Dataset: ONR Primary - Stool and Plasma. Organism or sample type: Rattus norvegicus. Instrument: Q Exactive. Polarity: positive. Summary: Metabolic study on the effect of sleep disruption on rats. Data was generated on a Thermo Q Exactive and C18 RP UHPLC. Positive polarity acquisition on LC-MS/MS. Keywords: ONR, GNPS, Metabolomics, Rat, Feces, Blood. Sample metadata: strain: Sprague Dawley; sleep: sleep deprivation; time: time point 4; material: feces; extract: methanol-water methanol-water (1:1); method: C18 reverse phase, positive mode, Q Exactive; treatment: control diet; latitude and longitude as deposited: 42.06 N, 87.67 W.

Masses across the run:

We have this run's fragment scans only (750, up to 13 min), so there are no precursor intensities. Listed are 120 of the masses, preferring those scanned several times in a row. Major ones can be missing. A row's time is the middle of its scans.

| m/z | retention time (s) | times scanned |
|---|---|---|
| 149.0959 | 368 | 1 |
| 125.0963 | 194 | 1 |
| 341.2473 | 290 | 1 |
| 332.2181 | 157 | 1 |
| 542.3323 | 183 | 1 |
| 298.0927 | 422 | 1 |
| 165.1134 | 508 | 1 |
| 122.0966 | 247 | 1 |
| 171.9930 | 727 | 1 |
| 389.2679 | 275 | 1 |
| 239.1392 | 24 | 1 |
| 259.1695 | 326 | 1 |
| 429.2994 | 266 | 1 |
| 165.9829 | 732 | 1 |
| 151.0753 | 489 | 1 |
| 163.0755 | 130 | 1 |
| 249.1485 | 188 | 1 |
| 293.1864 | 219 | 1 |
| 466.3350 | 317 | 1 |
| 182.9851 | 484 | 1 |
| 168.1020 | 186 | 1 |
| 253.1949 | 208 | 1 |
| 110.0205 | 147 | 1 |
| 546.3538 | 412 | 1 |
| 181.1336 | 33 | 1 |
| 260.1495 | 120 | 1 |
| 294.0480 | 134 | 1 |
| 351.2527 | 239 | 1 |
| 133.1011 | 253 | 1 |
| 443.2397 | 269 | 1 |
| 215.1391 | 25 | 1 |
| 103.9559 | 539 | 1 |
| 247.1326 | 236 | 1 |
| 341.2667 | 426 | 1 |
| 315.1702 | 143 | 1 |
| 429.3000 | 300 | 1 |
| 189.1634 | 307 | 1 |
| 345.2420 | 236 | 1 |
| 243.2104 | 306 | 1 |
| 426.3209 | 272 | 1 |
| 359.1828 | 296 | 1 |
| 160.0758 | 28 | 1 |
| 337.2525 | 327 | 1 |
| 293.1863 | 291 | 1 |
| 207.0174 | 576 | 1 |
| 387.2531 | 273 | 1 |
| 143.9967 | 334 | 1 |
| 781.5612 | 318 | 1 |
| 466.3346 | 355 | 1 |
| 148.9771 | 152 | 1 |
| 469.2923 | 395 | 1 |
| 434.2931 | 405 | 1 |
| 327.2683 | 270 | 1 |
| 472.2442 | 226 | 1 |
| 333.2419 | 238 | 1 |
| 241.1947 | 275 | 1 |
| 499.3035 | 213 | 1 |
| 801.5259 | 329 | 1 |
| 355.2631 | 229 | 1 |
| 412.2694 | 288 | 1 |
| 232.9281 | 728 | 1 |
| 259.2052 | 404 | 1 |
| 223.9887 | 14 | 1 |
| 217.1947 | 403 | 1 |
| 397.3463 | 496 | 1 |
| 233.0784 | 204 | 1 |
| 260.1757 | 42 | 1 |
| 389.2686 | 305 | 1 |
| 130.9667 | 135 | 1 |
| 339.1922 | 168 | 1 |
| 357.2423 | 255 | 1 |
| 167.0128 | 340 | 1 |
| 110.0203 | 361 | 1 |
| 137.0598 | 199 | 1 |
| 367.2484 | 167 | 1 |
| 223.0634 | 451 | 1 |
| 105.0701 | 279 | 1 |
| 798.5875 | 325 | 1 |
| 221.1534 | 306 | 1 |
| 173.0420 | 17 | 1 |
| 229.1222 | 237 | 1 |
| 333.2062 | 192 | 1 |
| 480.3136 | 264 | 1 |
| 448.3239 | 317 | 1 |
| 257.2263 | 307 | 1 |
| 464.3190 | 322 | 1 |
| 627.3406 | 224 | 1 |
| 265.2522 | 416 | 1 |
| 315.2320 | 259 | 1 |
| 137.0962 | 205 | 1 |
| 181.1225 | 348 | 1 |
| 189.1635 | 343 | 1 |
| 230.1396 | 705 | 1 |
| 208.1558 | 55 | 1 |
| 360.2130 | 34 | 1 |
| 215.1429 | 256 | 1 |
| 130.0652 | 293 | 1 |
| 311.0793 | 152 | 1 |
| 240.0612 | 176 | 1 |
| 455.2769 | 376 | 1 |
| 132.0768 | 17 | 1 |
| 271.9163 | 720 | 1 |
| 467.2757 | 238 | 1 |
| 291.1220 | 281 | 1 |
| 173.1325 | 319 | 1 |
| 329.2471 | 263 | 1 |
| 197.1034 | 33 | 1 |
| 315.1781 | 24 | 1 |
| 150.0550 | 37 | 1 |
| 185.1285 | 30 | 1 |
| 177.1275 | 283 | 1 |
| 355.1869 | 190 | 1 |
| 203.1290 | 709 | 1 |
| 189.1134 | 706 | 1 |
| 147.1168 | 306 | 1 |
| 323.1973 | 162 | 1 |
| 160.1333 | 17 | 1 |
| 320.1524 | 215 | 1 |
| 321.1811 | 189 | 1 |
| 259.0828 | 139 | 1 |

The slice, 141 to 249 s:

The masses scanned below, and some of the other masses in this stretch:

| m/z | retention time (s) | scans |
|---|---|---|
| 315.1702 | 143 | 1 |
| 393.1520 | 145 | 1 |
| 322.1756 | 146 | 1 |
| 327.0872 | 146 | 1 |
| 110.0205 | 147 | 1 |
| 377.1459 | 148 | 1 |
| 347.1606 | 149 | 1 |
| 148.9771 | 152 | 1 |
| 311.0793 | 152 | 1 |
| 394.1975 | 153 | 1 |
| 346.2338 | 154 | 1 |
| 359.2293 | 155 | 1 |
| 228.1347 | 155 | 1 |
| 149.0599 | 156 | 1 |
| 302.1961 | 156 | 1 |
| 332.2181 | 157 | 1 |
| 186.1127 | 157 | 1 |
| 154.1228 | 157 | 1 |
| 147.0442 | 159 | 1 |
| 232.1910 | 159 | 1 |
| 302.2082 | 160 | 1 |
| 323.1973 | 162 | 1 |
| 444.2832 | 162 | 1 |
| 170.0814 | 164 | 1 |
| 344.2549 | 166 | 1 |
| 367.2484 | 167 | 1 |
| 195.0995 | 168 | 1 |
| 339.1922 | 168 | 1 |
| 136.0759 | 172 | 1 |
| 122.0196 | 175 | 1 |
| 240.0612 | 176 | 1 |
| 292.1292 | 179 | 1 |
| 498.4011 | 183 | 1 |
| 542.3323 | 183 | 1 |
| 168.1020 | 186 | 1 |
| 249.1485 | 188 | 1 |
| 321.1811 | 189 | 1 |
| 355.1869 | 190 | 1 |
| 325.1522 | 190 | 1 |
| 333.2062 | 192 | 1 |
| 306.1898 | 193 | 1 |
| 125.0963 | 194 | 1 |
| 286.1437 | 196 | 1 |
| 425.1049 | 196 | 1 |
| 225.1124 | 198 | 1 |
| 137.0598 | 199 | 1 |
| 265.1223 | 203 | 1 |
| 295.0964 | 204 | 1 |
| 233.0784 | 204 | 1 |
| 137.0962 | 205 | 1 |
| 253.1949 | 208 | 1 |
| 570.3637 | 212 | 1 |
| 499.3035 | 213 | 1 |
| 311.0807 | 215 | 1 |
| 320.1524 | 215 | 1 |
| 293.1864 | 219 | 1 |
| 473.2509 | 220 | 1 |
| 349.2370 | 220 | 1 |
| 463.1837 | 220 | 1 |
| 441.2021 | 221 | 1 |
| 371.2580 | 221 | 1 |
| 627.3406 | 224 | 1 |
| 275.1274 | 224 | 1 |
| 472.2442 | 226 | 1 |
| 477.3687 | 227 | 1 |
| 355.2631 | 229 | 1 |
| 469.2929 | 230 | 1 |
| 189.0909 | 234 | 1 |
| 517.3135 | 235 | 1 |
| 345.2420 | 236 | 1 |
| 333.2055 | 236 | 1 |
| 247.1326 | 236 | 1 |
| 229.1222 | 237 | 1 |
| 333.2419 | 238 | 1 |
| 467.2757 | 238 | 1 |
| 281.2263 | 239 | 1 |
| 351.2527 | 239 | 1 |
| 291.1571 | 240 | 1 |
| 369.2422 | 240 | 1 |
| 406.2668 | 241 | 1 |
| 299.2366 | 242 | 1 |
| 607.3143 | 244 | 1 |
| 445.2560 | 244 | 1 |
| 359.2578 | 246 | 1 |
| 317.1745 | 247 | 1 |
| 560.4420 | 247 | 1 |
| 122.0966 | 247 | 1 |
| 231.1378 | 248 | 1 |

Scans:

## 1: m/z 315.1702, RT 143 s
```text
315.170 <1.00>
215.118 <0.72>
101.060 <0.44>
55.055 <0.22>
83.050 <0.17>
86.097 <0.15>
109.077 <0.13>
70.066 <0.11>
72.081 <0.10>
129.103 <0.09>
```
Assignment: Best ion formula, uncertain: C18H23N2O3+.
Peaks:
- m/z 55.055 C4H7+
- m/z 70.066 C4H8N+
- m/z 72.081 C4H10N+
- m/z 83.050 C5H7O+
- m/z 86.097 C5H12N+
- m/z 101.060 C5H9O2+
- m/z 109.077 C6H9N2+
- m/z 129.103 C6H13N2O+ loss of C12H10O2
- m/z 215.118 C13H15N2O+ loss of C5H8O2
- m/z 315.170 precursor

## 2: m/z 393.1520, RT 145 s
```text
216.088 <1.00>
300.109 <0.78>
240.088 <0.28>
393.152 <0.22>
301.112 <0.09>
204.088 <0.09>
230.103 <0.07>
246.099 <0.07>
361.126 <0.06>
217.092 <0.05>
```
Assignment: [M+H]+ of C16H20N6O6; best candidate, uncertain: COC(=O)NC(C(=O)OC)C(O)Cc1c(C)nc2n(C)c3nc[nH]c3c(=O)n12.
Candidates for C16H20N6O6 [M+H]+, with the chance of each:
- COC(=O)NC(C(=O)OC)C(O)Cc1c(C)nc2n(C)c3nc[nH]c3c(=O)n12, p=0.67
- COC(=O)NC(CC(O)c1c(C)nc2n(C)c3nc[nH]c3c(=O)n12)C(=O)OC (in silico), p=0.03
- other, p=0.30
Peaks:
- m/z 204.088 C9H10N5O+ loss of C7H11NO5
- m/z 216.088 C10H10N5O+ loss of C6H11NO5
- m/z 240.088 C12H10N5O+ loss of C4H11NO5
- m/z 300.109 C14H14N5O3+ loss of C2H7NO3
- m/z 361.126 C15H17N6O5+ loss of CH4O
- m/z 393.152 precursor

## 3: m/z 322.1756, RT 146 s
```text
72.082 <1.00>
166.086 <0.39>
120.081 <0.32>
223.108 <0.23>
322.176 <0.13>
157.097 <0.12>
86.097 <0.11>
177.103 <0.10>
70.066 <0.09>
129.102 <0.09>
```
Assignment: Tentatively Val-Gly-Phe, CC(C)C(N)C(=O)NCC(=O)NC(Cc1ccccc1)C(=O)O or a related isomer (C16H23N3O4, [M+H]+).
Peaks:
- m/z 70.066 C4H8N+
- m/z 72.082 C4H10N+
- m/z 86.097 C5H12N+
- m/z 120.081 C8H10N+
- m/z 129.102 C6H13N2O+ loss of C10H11NO3
- m/z 157.097 C7H13N2O2+ loss of C9H11NO2
- m/z 166.086 C9H12NO2+ loss of C7H12N2O2
- m/z 177.103 C10H13N2O+ loss of C6H11NO3
- m/z 223.108 C11H15N2O3+ loss of C5H9NO
- m/z 322.176 precursor

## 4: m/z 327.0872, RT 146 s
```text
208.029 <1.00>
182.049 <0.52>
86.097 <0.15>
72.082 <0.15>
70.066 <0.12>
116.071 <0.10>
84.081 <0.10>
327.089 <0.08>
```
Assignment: [M+H]+ of C11H14N6O4S; best candidate, uncertain: CSc1nc(NC(=O)NC(C(=O)O)C(C)O)c2[nH]cnc2n1.
Candidates for C11H14N6O4S [M+H]+, with the chance of each:
- CSc1nc(NC(=O)NC(C(=O)O)C(C)O)c2[nH]cnc2n1, p=0.56
- other, p=0.44
Peaks:
- m/z 70.066 C4H8N+
- m/z 72.082 C4H10N+
- m/z 84.081 C5H10N+
- m/z 86.097 C5H12N+
- m/z 116.071 C5H10NO2+
- m/z 208.029 C7H6N5OS+ loss of C4H9NO3
- m/z 327.089 precursor

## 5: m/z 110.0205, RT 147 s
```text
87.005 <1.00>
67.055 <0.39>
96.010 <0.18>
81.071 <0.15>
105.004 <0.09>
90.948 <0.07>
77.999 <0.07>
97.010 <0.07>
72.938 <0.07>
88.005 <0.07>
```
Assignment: Likely inorganic or metal-containing ion. This scan alone may not settle the call.

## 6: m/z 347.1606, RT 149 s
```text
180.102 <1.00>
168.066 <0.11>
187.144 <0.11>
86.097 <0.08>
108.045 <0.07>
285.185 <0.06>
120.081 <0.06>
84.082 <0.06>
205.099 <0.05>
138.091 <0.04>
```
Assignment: By mass alone: 168.066 C8H10NO3+, 120.081 C8H10N+, 108.045 C6H6NO+, 86.097 C5H12N+, 84.082 C5H10N+. No formula scored well. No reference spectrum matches.

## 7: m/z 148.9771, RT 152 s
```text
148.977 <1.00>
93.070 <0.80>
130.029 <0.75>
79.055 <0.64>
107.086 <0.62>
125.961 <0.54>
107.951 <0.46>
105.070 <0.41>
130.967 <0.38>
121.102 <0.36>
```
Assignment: Likely iron adduct ion: FeC2H7NO3+. This scan alone may not settle the call.

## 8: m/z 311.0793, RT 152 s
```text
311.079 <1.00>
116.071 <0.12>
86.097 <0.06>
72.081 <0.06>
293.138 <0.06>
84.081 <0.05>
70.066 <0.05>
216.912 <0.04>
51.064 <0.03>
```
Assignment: Best ion formula, uncertain: C15H16KN2O3+. This ion alone may not settle the call.
Peaks:
- m/z 70.066 C4H8N+
- m/z 72.081 C4H10N+
- m/z 84.081 C5H10N+
- m/z 86.097 C5H12N+
- m/z 116.071 C5H10NO2+ loss of C10H6KNO
- m/z 311.079 precursor

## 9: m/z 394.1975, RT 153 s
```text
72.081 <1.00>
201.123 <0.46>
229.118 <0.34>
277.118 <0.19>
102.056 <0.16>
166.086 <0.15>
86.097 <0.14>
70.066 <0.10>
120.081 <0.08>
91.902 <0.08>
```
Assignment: Likely Val-Glu-Phe, CC(C)C(N)C(=O)NC(CCC(=O)O)C(=O)NC(Cc1ccccc1)C(=O)O or a close isomer (C19H27N3O6, [M+H]+). Likely class: Carboxylic acids and derivatives.
Peaks:
- m/z 70.066 C4H8N+
- m/z 72.081 C4H10N+
- m/z 86.097 C5H12N+
- m/z 102.056 C4H8NO2+
- m/z 120.081 C8H10N+
- m/z 166.086 C9H12NO2+
- m/z 201.123 C9H17N2O3+ loss of C10H11NO3
- m/z 229.118 C10H17N2O4+ loss of C9H11NO2
- m/z 277.118 C14H17N2O4+ loss of C5H11NO2

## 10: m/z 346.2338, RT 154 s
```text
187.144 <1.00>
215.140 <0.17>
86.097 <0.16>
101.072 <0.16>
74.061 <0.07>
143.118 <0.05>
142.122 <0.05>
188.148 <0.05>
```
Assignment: Likely formula C16H31N3O5 ([M+H]+, ion C16H32N3O5+). Likely class: Polypeptides.
Candidates for C16H31N3O5 [M+H]+, with the chance of each:
- Thr-Ile-Ile, CCC(C)C(NC(=O)C(NC(=O)C(N)C(C)O)C(C)CC)C(=O)O, p=0.13
- Thr-Ile-Leu, CCC(C)C(NC(=O)C(N)C(C)O)C(=O)NC(CC(C)C)C(=O)O, p=0.07
- Thr-Leu-Ile, CCC(C)C(NC(=O)C(CC(C)C)NC(=O)C(N)C(C)O)C(=O)O, p=0.05
- other, p=0.75
Peaks:
- m/z 74.061 C3H8NO+
- m/z 86.097 C5H12N+
- m/z 101.072 C4H9N2O+
- m/z 142.122 C8H16NO+
- m/z 143.118 C7H15N2O+
- m/z 187.144 C9H19N2O2+ loss of C7H13NO3
- m/z 215.140 C10H19N2O3+ loss of C6H13NO2

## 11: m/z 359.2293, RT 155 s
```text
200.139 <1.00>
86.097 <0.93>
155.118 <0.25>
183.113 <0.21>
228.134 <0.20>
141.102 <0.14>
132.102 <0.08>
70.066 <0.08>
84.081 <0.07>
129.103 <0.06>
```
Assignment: Tentatively Asn-Ile-Leu, CCC(C)C(NC(=O)C(N)CC(N)=O)C(=O)NC(CC(C)C)C(=O)O or a related isomer (C16H30N4O5, [M+H]+). Likely class: Polypeptides.
Peaks:
- m/z 70.066 C4H8N+
- m/z 84.081 C5H10N+
- m/z 86.097 C5H12N+
- m/z 129.103 C6H13N2O+
- m/z 132.102 C6H14NO2+
- m/z 141.102 C7H13N2O+
- m/z 155.118 C8H15N2O+
- m/z 183.113 C9H15N2O2+ loss of C7H16N2O3
- m/z 200.139 C9H18N3O2+ loss of C7H13NO3
- m/z 228.134 C10H18N3O3+ loss of C6H13NO2

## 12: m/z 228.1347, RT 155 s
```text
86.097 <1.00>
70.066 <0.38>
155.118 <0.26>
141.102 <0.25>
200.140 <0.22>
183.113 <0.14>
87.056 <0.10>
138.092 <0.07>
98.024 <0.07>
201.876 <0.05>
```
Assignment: Neutral losses: CO to 200.140, CH3NO to 183.113. Tentative formulas, best first: C10H18N3O3+, score 0.60. The first would be C10H17N3O3 as [M+H]+. Under C10H18N3O3+: fragment formulas: 200.140 C9H18N3O2+, 183.113 C9H15N2O2+, 155.118 C8H15N2O+, 141.102 C7H13N2O+, 138.092 C8H12NO+, 98.024 C4H4NO2+, 87.056 C3H7N2O+, 86.097 C5H12N+, 70.066 C4H8N+. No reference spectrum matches.

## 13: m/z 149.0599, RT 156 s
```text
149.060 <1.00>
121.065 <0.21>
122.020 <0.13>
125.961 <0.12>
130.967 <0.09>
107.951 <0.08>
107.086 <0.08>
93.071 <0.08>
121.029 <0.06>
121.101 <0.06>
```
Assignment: The ion is C9H9O2+.

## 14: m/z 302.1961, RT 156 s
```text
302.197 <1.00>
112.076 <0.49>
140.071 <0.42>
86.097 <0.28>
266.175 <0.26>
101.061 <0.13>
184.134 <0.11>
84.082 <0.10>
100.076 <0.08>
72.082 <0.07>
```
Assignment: Likely formula C15H27NO5 ([M+H]+, ion C15H28NO5+).
Peaks:
- m/z 72.082 C4H10N+
- m/z 84.082 C5H10N+
- m/z 86.097 C5H12N+
- m/z 100.076 C5H10NO+
- m/z 101.061 C5H9O2+
- m/z 112.076 C6H10NO+ loss of C9H18O4
- m/z 140.071 C7H10NO2+ loss of C8H18O3
- m/z 184.134 C10H18NO2+ loss of C5H10O3
- m/z 266.175 C15H24NO3+ loss of 2 H2O
- m/z 302.197 precursor

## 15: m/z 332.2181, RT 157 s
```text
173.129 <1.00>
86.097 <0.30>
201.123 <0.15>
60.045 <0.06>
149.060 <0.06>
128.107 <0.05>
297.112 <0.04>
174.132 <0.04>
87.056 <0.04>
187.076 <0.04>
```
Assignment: Likely formula C15H29N3O5 ([M+H]+, ion C15H30N3O5+).
Candidates for C15H29N3O5 [M+H]+, with the chance of each:
- Ser-Ile-Ile, CCC(C)C(NC(=O)C(NC(=O)C(N)CO)C(C)CC)C(=O)O, p=0.16
- Ser-Ile-Leu, CCC(C)C(NC(=O)C(N)CO)C(=O)NC(CC(C)C)C(=O)O, p=0.10
- Ser-Leu-Leu, CC(C)CC(NC(=O)C(CC(C)C)NC(=O)C(N)CO)C(=O)O, p=0.04
- Ser-Leu-Ile, CCC(C)C(NC(=O)C(CC(C)C)NC(=O)C(N)CO)C(=O)O, p=0.04
- other, p=0.66
Peaks:
- m/z 60.045 C2H6NO+
- m/z 86.097 C5H12N+
- m/z 128.107 C7H14NO+
- m/z 149.060 C9H9O2+
- m/z 173.129 C8H17N2O2+ loss of C7H13NO3
- m/z 201.123 C9H17N2O3+ loss of C6H13NO2

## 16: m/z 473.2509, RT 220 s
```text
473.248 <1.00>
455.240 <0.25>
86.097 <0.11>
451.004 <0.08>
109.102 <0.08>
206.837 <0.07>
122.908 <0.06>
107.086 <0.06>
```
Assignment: Neutral losses: H2O to 455.240. By mass alone: 109.102 C8H13+, 107.086 C8H11+, 86.097 C5H12N+. No formula scored well. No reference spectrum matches.

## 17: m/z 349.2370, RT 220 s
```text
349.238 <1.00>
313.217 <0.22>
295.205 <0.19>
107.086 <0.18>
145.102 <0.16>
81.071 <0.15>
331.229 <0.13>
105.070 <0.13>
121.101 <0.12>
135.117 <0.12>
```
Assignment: Tentatively Alfadolone, CC12CC(=O)C3C(CCC4CC(O)CCC43C)C1CCC2C(=O)CO or a related isomer (C21H32O4, [M+H]+).
Candidates for C21H32O4 [M+H]+, with the chance of each:
- Alfadolone, CC12CC(=O)C3C(CCC4CC(O)CCC43C)C1CCC2C(=O)CO, p=0.29
- CC(=O)C1(O)CCC2C3CCC4CC(O)CCC4(C)C3C(=O)CC21C, p=0.20
- CC(=O)C1CCC2C3CCC4CC(O)C(O)CC4(C)C3C(=O)CC12C, p=0.07
- other, p=0.44
Peaks:
- m/z 81.071 C6H9+
- m/z 105.070 C8H9+
- m/z 107.086 C8H11+
- m/z 121.101 C9H13+
- m/z 135.117 C10H15+
- m/z 145.102 C11H13+
- m/z 313.217 C21H29O2+ loss of 2 H2O
- m/z 349.238 precursor

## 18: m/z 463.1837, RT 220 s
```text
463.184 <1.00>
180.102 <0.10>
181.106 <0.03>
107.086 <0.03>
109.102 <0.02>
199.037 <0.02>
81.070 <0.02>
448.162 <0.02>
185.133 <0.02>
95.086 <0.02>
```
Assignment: [M+Na]+ of C24H28N2O6; best candidate, uncertain: Diferuloyl putrescine, COc1cc(C=CC(=O)NCCCCNC(=O)C=Cc2ccc(O)c(OC)c2)ccc1O. Likely class: Cinnamic acids and derivatives. This scan alone may not settle the call.
Candidates for C24H28N2O6 [M+Na]+, with the chance of each:
- Diferuloyl putrescine, COc1cc(C=CC(=O)NCCCCNC(=O)C=Cc2ccc(O)c(OC)c2)ccc1O, p=0.62
- COc1ccc(C=CC(=O)NCCCCNC(=O)C=Cc2ccc(OC)c(O)c2)cc1O, p=0.04
- other, p=0.34
Peaks:
- m/z 81.070 C6H9+
- m/z 95.086 C7H11+
- m/z 107.086 C8H11+
- m/z 109.102 C8H13+
- m/z 180.102 C10H14NO2+
- m/z 185.133 C14H17+
- m/z 199.037 C10H8NaO3+
- m/z 448.162 C23H25N2NaO6+•
- m/z 463.184 precursor

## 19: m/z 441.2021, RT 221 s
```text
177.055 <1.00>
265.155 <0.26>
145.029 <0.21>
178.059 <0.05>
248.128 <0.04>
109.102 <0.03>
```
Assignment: Comes out with scan 18, and together they fit one molecule, C24H28N2O6, as [M+Na]+ there and [M+H]+ here. Tentative: Diferuloyl putrescine (C24H28N2O6, [M+H]+), COc1cc(C=CC(=O)NCCCCNC(=O)C=Cc2ccc(O)c(OC)c2)ccc1O, or a close isomer. (Benzenoids / Phenols).
Peaks:
- m/z 145.029 C9H5O2+
- m/z 177.055 C10H9O3+
- m/z 248.128 C14H18NO3+ loss of C10H11NO3
- m/z 265.155 C14H21N2O3+ loss of C10H8O3

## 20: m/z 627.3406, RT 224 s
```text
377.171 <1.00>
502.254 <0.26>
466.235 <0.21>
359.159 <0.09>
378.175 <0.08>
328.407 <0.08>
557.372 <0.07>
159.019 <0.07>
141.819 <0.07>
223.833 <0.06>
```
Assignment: Best ion formula, uncertain: C33H47N4O8+.
Peaks:
- m/z 377.171 C19H25N2O6+
- m/z 466.235 C26H32N3O5+ loss of C7H15NO3
- m/z 502.254 C26H36N3O7+ loss of C7H11NO

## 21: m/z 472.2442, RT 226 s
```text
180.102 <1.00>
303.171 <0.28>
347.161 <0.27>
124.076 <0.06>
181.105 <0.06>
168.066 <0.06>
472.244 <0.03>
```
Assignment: By mass alone: 168.066 C8H10NO3+, 124.076 C7H10NO+. No formula scored well. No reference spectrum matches.

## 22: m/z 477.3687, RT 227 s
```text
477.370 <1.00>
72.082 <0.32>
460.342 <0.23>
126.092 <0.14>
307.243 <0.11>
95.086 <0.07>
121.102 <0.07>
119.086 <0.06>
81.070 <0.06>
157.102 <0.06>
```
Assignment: Likely formula C28H48N2O4 ([M+H]+, ion C28H49N2O4+). Likely class: Steroids and steroid derivatives.
Candidates for C28H48N2O4 [M+H]+, with the chance of each:
- CC(CCC(=O)NCCCCN)C1CCC2C3C(=O)C(O)C4CC(O)CCC4(C)C3CCC12C (in silico), p=0.11
- CC(CCC(=O)NCCCCN)C1CCC2C3C(O)CC4CC(=O)CCC4(C)C3CC(O)C12C (in silico), p=0.05
- other, p=0.84
Peaks:
- m/z 72.082 C4H10N+
- m/z 81.070 C6H9+
- m/z 95.086 C7H11+
- m/z 119.086 C9H11+
- m/z 121.102 C9H13+
- m/z 126.092 C7H12NO+
- m/z 157.102 C12H13+
- m/z 460.342 C28H46NO4+ loss of NH3
- m/z 477.370 precursor

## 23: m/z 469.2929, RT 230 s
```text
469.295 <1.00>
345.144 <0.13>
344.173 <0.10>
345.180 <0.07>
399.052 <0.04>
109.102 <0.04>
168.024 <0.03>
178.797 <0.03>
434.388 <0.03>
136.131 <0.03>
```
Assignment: The ion is C27H42NaO5+. This ion alone may not settle the call.

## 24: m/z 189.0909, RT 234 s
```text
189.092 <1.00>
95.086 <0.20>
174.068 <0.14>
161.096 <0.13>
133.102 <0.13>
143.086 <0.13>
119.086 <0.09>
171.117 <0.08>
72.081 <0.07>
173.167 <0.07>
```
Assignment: Likely formula C12H12O2 ([M+H]+, ion C12H13O2+).
Candidates for C12H12O2 [M+H]+, with the chance of each:
- Trigoforin, Cc1ccc2c(C)c(C)c(=O)oc2c1, p=0.39
- tetracyclo[6.2.1.12,5.01,6]dodec-6-ene-9,10-dione, O=C1C(=O)C23CC1C=C2C1CCC3C1, p=0.10
- 3,7-dimethylnaphthalene-2,6-diol, Cc1cc2cc(O)c(C)cc2cc1O, p=0.08
- other, p=0.43
Peaks:
- m/z 119.086 C9H11+ loss of C3H2O2
- m/z 133.102 C10H13+ loss of C2O2
- m/z 143.086 C11H11+ loss of CH2O2
- m/z 161.096 C11H13O+ loss of CO
- m/z 174.068 C11H10O2+•
- m/z 189.092 precursor

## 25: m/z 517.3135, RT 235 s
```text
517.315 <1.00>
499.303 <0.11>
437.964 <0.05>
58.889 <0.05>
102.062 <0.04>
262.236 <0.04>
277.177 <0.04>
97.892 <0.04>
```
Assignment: Best ion formula, uncertain: C28H46NaO7+. This scan alone may not settle the call.

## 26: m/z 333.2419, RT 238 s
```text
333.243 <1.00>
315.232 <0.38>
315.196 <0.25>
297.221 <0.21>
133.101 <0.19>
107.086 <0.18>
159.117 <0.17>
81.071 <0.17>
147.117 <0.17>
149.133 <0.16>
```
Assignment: Likely formula C21H32O3 ([M+H]+, ion C21H33O3+). Likely class: Steroids and steroid derivatives.
Peaks:
- m/z 81.071 C6H9+
- m/z 107.086 C8H11+
- m/z 133.101 C10H13+
- m/z 147.117 C11H15+ loss of C10H18O3
- m/z 149.133 C11H17+ loss of C10H16O3
- m/z 159.117 C12H15+ loss of C9H18O3
- m/z 297.221 C21H29O+ loss of 2 H2O
- m/z 315.232 C21H31O2+ loss of H2O
- m/z 333.243 precursor

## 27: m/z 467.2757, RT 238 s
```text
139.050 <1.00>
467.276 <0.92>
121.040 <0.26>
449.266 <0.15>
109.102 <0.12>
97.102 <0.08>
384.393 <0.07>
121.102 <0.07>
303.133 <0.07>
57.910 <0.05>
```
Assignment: Best ion formula, uncertain: C24H39N2O7+. This scan alone may not settle the call.
Peaks:
- m/z 97.102 C7H13+
- m/z 109.102 C8H13+
- m/z 121.040 C6H5N2O+
- m/z 121.102 C9H13+
- m/z 139.050 C6H7N2O2+
- m/z 449.266 C24H37N2O6+ loss of H2O
- m/z 467.276 precursor

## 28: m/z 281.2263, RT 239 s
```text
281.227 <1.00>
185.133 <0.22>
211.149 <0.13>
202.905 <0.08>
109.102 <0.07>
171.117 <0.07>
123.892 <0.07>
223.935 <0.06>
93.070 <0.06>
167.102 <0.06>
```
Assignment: The ion is C21H29+. This scan alone may not settle the call.
Peaks:
- m/z 93.070 C7H9+ loss of C14H20
- m/z 109.102 C8H13+ loss of C13H16
- m/z 171.117 C13H15+ loss of C8H14
- m/z 185.133 C14H17+ loss of C7H12
- m/z 211.149 C16H19+ loss of C5H10
- m/z 281.227 precursor

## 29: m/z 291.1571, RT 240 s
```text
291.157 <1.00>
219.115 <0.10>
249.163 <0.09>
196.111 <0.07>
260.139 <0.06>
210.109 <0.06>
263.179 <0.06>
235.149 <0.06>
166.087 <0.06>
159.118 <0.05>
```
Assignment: Best ion formula, uncertain: C15H24NaO4+. This scan alone may not settle the call.

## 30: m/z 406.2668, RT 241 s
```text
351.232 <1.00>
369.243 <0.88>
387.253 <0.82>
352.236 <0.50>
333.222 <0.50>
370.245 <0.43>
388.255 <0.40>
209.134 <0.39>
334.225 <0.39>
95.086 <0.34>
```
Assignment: Likely formula C24H36O5 ([M+H]+, ion C24H37O5+). Likely class: Steroids and steroid derivatives. What was isolated is the M+1 isotope of that ion.

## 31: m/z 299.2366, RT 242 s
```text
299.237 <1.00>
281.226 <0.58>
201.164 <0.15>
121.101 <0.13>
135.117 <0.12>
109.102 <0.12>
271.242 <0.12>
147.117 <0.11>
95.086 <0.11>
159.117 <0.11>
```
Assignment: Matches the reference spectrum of pregnenolone. Formula C21H32O2, ion [M+H-H2O]+, structure CC(=O)C1CCC2C3CC=C4CC(O)CCC4(C)C3CCC12C. Class: Lipids and lipid-like molecules / Steroids and steroid derivatives.
Peaks:
- m/z 95.086 C7H11+
- m/z 109.102 C8H13+ loss of C13H18O
- m/z 121.101 C9H13+ loss of C12H18O
- m/z 135.117 C10H15+ loss of C11H16O
- m/z 147.117 C11H15+ loss of C10H16O
- m/z 159.117 C12H15+ loss of C9H16O
- m/z 201.164 C15H21+ loss of C6H10O
- m/z 281.226 C21H29+ loss of H2O
- m/z 299.237 precursor

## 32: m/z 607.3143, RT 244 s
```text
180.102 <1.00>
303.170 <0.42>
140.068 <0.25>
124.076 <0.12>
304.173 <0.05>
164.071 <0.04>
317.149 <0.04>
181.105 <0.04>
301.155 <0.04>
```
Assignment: Best ion formula, uncertain: C33H43N4O7+.
Peaks:
- m/z 124.076 C7H10NO+
- m/z 164.071 C9H10NO2+
- m/z 180.102 C10H14NO2+
- m/z 303.170 C17H23N2O3+

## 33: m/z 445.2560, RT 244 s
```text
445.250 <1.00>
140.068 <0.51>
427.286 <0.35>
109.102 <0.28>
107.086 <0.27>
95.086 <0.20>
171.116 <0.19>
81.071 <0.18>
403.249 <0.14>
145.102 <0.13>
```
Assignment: By mass alone: 145.102 C11H13+, 109.102 C8H13+, 107.086 C8H11+, 95.086 C7H11+, 81.071 C6H9+. No formula scored well. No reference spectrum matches.

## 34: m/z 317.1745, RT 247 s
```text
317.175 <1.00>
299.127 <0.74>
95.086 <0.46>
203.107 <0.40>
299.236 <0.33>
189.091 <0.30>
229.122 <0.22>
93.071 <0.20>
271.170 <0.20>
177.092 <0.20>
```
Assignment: Best ion formula, uncertain: C19H25O4+.
Peaks:
- m/z 93.071 C7H9+
- m/z 95.086 C7H11+
- m/z 177.092 C11H13O2+ loss of C8H12O2
- m/z 189.091 C12H13O2+ loss of C7H12O2
- m/z 203.107 C13H15O2+ loss of C6H10O2
- m/z 229.122 C15H17O2+ loss of C4H8O2
- m/z 271.170 C18H23O2+ loss of CH2O2
- m/z 317.175 precursor

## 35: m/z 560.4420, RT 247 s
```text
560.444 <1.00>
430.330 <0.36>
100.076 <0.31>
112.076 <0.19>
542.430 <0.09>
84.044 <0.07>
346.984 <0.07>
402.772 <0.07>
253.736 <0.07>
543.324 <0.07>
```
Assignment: Best ion formula, uncertain: C33H58N3O4+. This scan alone may not settle the call.

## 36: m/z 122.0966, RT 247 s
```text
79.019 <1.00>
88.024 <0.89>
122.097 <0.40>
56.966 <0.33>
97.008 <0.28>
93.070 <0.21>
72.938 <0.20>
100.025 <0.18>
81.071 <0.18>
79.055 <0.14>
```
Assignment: The ion is C8H12N+. Much of the strong signal is not assigned to this ion.

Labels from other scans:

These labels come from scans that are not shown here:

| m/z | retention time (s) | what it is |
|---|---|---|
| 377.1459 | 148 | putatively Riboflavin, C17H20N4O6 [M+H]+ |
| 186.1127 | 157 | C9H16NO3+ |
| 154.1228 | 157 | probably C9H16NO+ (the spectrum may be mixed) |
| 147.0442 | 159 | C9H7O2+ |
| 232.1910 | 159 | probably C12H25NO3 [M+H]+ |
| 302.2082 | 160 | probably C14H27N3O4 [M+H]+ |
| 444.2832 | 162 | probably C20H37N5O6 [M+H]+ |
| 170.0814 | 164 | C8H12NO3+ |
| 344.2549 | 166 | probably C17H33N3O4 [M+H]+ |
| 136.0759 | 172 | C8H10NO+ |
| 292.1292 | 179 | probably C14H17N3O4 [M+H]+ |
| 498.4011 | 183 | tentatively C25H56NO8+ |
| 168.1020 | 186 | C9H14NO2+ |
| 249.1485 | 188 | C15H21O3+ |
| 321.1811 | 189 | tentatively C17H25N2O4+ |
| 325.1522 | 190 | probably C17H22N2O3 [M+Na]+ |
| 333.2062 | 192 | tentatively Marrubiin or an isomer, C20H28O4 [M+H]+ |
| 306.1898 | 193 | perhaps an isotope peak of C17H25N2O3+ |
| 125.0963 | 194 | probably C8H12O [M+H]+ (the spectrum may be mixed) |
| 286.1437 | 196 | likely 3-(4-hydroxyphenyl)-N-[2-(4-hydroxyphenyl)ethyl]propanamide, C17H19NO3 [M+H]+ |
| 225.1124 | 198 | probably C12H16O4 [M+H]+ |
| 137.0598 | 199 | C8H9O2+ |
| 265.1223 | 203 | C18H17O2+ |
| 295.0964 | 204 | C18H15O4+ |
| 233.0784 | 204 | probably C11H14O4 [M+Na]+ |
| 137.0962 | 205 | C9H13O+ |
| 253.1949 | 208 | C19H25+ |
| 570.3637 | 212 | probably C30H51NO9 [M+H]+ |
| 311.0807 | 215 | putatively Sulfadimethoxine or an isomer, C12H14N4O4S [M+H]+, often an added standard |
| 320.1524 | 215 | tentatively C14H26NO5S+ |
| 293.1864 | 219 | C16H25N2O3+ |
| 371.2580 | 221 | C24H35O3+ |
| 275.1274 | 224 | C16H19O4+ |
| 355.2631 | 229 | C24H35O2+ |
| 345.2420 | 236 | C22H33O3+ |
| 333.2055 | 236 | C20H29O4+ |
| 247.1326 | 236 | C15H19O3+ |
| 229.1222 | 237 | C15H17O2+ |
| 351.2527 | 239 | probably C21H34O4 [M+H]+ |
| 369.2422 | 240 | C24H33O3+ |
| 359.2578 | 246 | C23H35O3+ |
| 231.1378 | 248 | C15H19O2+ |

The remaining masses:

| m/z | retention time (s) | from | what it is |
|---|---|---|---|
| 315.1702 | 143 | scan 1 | tentatively C18H23N2O3+ |
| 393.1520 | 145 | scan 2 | tentatively COC(=O)NC(C(=O)OC)C(O)Cc1c(C)nc2n(C)c3nc[nH]c3c(=O)n12, C16H20N6O6 [M+H]+ |
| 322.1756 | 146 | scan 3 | tentatively Val-Gly-Phe or an isomer, C16H23N3O4 [M+H]+ |
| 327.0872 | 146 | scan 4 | tentatively CSc1nc(NC(=O)NC(C(=O)O)C(C)O)c2[nH]cnc2n1, C11H14N6O4S [M+H]+ |
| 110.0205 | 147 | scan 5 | probably an inorganic or metal-containing ion |
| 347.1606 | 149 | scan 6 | unassigned |
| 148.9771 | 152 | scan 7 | probably an iron adduct ion |
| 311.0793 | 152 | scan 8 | tentatively C15H16KN2O3+ |
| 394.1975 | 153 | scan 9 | likely Val-Glu-Phe or an isomer, C19H27N3O6 [M+H]+ |
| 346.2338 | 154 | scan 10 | probably C16H31N3O5 [M+H]+ |
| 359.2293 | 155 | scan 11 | tentatively Asn-Ile-Leu or an isomer, C16H30N4O5 [M+H]+ |
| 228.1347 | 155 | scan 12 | unassigned |
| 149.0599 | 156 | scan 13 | probably C9H9O2+ |
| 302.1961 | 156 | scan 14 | probably C15H27NO5 [M+H]+ |
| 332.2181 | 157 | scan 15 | probably C15H29N3O5 [M+H]+ |
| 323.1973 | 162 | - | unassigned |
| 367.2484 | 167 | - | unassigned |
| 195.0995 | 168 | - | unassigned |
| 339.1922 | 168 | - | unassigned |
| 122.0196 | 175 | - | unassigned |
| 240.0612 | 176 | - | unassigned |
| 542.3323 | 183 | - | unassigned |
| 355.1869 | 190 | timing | probably [M+Na]+ of the molecule that gives 333.2062 (tentatively Marrubiin or an isomer) |
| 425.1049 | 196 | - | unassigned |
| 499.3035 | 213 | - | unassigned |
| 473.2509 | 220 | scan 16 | unassigned |
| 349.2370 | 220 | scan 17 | tentatively Alfadolone or an isomer, C21H32O4 [M+H]+ |
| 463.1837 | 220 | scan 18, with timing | probably [M+Na]+ of the molecule that gives 441.2021 (tentatively Diferuloyl putrescine or an isomer) |
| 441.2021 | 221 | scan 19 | tentatively Diferuloyl putrescine or an isomer, C24H28N2O6 [M+H]+ |
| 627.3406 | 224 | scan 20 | tentatively C33H47N4O8+ |
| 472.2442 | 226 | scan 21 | unassigned |
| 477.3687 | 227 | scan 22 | probably C28H48N2O4 [M+H]+ |
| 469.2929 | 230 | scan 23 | probably C27H42NaO5+ |
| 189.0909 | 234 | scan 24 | probably C12H12O2 [M+H]+ |
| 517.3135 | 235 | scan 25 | tentatively C28H46NaO7+ |
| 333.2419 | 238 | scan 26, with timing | probably [M+H-H2O]+ of the molecule that gives 351.2527 (C21H34O4) |
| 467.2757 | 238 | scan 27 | tentatively C24H39N2O7+ |
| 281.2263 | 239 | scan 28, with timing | probably [M+H-2H2O]+ of the molecule that gives 299.2366 (putatively pregnenolone) |
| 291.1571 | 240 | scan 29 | tentatively C15H24NaO4+ |
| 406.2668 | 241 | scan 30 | perhaps an isotope peak of C24H37O5+ |
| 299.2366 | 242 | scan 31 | putatively pregnenolone, C21H32O2 [M+H-H2O]+ |
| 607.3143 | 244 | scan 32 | tentatively C33H43N4O7+ |
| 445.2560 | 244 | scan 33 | unassigned |
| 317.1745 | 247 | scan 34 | tentatively C19H25O4+ |
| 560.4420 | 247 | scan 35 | tentatively C33H58N3O4+ |
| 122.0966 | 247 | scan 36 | probably C8H12N+ (the spectrum may be mixed) |

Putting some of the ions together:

- At 192 s, 2 masses probably come from one molecule, tentatively Marrubiin or an isomer (C20H28O4): 333.2062 [M+H]+ and 355.1869 [M+Na]+.
- At 221 s, 2 masses probably come from one molecule, tentatively Diferuloyl putrescine or an isomer (C24H28N2O6): 441.2021 [M+H]+ and 463.1837 [M+Na]+.
- At 239 s, 2 masses probably come from one molecule, C21H34O4: 351.2527 [M+H]+ and 333.2419 [M+H-H2O]+.
- At 242 s, 2 masses probably come from one molecule, putatively pregnenolone (C21H32O2): 299.2366 [M+H-H2O]+ and 281.2263 [M+H-2H2O]+.